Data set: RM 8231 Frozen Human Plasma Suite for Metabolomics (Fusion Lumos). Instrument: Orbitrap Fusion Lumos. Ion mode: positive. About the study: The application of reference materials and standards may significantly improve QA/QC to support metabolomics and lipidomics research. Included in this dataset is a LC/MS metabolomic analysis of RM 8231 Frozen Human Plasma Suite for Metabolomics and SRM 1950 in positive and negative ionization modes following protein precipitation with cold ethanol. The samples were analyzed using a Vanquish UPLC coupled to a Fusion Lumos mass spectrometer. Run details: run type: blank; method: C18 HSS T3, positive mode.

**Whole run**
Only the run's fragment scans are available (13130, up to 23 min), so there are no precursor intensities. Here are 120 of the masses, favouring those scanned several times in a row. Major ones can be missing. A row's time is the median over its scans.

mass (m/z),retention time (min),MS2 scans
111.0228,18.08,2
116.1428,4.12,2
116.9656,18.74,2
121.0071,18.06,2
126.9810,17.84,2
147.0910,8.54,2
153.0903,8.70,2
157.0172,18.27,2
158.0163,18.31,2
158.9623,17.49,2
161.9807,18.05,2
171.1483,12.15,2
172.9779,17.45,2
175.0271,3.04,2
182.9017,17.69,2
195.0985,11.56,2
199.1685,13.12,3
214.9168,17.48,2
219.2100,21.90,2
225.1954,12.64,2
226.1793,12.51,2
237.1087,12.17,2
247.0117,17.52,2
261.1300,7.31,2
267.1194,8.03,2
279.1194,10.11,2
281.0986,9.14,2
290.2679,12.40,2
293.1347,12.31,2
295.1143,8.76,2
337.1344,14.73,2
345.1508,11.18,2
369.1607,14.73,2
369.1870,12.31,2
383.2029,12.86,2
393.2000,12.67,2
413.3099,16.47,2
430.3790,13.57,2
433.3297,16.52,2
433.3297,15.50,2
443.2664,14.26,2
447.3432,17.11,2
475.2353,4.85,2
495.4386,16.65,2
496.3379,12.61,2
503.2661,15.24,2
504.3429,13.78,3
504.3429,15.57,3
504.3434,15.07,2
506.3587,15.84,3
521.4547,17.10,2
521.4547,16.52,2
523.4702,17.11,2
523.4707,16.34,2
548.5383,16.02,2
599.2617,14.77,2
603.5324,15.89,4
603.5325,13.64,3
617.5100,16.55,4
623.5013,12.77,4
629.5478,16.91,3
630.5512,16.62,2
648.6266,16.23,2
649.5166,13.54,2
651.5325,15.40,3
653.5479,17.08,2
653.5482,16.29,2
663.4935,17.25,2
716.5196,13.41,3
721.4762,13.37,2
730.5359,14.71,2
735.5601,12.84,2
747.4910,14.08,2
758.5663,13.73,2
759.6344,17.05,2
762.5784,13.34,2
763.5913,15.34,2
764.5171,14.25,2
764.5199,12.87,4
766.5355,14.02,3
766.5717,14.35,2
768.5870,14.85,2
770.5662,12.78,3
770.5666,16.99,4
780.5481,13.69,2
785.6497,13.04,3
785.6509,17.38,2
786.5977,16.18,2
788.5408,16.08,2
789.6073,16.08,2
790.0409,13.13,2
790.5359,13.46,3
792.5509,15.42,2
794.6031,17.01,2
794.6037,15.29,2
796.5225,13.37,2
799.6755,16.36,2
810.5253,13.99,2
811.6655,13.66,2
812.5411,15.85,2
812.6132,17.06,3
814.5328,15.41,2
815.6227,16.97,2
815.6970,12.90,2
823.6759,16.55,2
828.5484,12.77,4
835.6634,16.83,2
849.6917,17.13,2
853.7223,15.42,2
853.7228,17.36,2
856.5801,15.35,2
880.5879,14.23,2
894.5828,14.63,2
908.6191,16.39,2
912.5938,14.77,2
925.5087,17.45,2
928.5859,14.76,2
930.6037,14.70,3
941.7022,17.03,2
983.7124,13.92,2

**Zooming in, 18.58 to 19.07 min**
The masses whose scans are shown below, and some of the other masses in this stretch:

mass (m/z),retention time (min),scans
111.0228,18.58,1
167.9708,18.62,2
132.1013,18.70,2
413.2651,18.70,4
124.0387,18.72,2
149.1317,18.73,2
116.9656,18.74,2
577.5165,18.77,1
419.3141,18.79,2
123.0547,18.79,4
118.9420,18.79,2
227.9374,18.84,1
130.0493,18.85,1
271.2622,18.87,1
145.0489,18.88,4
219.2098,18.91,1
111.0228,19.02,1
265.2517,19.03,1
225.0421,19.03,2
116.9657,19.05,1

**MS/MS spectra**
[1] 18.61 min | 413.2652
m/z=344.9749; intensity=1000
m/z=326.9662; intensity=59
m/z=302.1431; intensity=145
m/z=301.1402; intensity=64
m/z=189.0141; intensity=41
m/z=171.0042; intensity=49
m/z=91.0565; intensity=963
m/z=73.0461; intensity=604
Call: Tentative composition C24H38NaO4+. This scan alone may not settle the call. Some main peaks are unassigned, so the spectrum may be mixed.

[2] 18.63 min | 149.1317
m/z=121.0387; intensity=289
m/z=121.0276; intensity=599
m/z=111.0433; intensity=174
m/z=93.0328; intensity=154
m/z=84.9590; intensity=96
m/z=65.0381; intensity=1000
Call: Tentative composition C11H17+. This spectrum alone may not be enough to confirm it.

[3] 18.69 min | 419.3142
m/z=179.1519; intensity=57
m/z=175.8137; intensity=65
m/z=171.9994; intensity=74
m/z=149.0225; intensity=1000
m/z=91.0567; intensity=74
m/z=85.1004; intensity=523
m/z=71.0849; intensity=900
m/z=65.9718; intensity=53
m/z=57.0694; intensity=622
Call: Ranked ion formulas (unconfirmed): C26H43O4+, score 0.88. Top candidate: [M+H]+ of C26H42O4. Under C26H43O4+: fragment formulas: 149.0225 C8H5O3+, 71.0849 C5H11+, 57.0694 C4H9+.

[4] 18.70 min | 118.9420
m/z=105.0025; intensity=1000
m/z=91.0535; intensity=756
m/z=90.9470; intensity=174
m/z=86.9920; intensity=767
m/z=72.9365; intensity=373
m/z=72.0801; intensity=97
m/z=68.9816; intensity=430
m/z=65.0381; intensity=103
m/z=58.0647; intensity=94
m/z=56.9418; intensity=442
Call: Mass differences fit CO to 90.9470, CH2O2 to 72.9365.

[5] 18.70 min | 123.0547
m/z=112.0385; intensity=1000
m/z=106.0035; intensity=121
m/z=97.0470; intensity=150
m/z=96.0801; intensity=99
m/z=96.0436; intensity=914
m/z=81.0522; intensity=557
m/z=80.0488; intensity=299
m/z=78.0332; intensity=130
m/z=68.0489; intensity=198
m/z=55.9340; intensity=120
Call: Mass differences fit HCN to 96.0436, HNCO to 80.0488, CH3NO to 78.0332. Assigned product ions: 96.0436 C5H6NO+, 80.0488 C5H6N+. C6H7N2O+; most likely C6H6N2O as [M+H]+. No structure assigned. Some main peaks are unassigned, so the spectrum may be mixed.

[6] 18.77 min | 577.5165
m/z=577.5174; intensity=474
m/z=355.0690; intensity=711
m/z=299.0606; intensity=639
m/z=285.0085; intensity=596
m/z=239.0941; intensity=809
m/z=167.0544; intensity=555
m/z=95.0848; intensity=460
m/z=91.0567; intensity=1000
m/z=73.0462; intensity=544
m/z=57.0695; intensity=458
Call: Reads as siloxane background ion.

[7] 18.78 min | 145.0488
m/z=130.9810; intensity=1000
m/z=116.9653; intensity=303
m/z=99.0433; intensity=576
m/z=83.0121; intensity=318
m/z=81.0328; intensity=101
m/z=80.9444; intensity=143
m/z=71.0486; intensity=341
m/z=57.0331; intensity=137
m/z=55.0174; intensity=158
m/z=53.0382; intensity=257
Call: Mass differences fit CH2O2 to 99.0433, CH2O2 + H2O to 81.0328, C2H2O3 to 71.0486. Assigned product ions: 99.0433 C5H7O2+, 83.0121 C4H3O2+, 71.0486 C4H7O+, 57.0331 C3H5O+, 55.0174 C3H3O+, 53.0382 C4H5+. Composition C6H9O4+; not identified further.

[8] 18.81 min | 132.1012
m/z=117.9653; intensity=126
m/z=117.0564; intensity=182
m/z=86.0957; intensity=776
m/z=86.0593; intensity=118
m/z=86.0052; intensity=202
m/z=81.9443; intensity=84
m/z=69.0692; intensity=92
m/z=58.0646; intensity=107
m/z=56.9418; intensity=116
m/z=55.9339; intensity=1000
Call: Mass differences fit CH2O2 to 86.0957, C2H6O to 86.0593. C6H14NO2+; most likely C6H13NO2 as [M+H]+. No structure assigned. Some main peaks are unassigned, so the spectrum may be mixed.

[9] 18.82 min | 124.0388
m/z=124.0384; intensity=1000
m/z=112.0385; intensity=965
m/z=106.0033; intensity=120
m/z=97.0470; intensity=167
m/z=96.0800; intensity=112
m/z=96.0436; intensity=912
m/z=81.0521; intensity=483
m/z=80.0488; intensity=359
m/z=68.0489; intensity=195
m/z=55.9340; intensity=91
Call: Mass differences fit CO to 96.0436, CO2 to 80.0488. C6H6NO2+; most likely C6H5NO2 as [M+H]+. No structure assigned.

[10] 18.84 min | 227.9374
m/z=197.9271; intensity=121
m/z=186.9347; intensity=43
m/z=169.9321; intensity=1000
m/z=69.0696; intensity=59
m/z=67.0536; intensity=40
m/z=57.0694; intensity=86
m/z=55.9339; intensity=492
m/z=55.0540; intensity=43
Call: Reads as inorganic or metal-containing ion.

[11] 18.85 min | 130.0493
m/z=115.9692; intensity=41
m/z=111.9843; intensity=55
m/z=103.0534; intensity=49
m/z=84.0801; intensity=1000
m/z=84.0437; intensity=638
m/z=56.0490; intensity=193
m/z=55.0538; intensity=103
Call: Mass differences fit CH2O2 to 84.0437, C2H2O3 to 56.0490. Fragments: 84.0437 C4H6NO+, 56.0490 C3H6N+. C5H8NO3+; most likely C5H7NO3 as [M+H]+. No structure assigned.

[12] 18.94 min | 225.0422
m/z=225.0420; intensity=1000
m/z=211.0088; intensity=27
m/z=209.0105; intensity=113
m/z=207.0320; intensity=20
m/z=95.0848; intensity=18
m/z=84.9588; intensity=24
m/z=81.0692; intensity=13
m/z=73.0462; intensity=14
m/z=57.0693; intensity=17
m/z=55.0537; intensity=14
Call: Mass differences fit H2O to 207.0320. By mass alone: 81.0692 C6H9+, 57.0693 C4H9+, 55.0537 C4H7+. Ranked ion formulas (unconfirmed): C7H13O6S+, score 0.31.

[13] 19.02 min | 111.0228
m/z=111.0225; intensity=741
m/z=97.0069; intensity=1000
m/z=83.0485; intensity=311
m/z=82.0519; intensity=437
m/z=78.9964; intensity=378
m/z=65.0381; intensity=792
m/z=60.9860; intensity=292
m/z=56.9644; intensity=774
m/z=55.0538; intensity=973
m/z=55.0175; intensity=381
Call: Mass differences fit CH4O to 78.9964.

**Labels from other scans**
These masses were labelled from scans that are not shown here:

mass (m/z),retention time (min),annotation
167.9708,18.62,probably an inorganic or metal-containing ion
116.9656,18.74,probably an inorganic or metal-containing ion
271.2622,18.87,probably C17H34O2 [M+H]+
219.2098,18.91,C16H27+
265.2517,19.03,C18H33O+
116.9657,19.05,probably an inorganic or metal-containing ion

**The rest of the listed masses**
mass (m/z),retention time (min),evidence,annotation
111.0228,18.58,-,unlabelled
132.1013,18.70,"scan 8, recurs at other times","probably C6H13NO2 [M+H]+ (the spectrum may be mixed) (perhaps background, or a peak's tail)"
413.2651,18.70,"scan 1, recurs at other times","tentatively C24H38NaO4+ (the spectrum may be mixed) (perhaps background, or a peak's tail)"
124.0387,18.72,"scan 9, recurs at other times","probably C6H5NO2 [M+H]+ (perhaps background, or a peak's tail)"
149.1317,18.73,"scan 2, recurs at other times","tentatively C11H17+ (perhaps background, or a peak's tail)"
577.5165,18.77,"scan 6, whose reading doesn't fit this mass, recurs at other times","unlabelled (perhaps background, or a peak's tail)"
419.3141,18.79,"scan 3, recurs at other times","unlabelled (perhaps background, or a peak's tail)"
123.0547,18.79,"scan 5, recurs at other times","probably C6H6N2O [M+H]+ (the spectrum may be mixed) (perhaps background, or a peak's tail)"
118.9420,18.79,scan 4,unlabelled
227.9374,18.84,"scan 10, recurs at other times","probably an inorganic or metal-containing ion (perhaps background, or a peak's tail)"
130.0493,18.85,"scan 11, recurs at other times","probably C5H7NO3 [M+H]+ (perhaps background, or a peak's tail)"
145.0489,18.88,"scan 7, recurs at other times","C6H9O4+ (perhaps background, or a peak's tail)"
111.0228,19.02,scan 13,unlabelled
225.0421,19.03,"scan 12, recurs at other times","unlabelled (perhaps background, or a peak's tail)"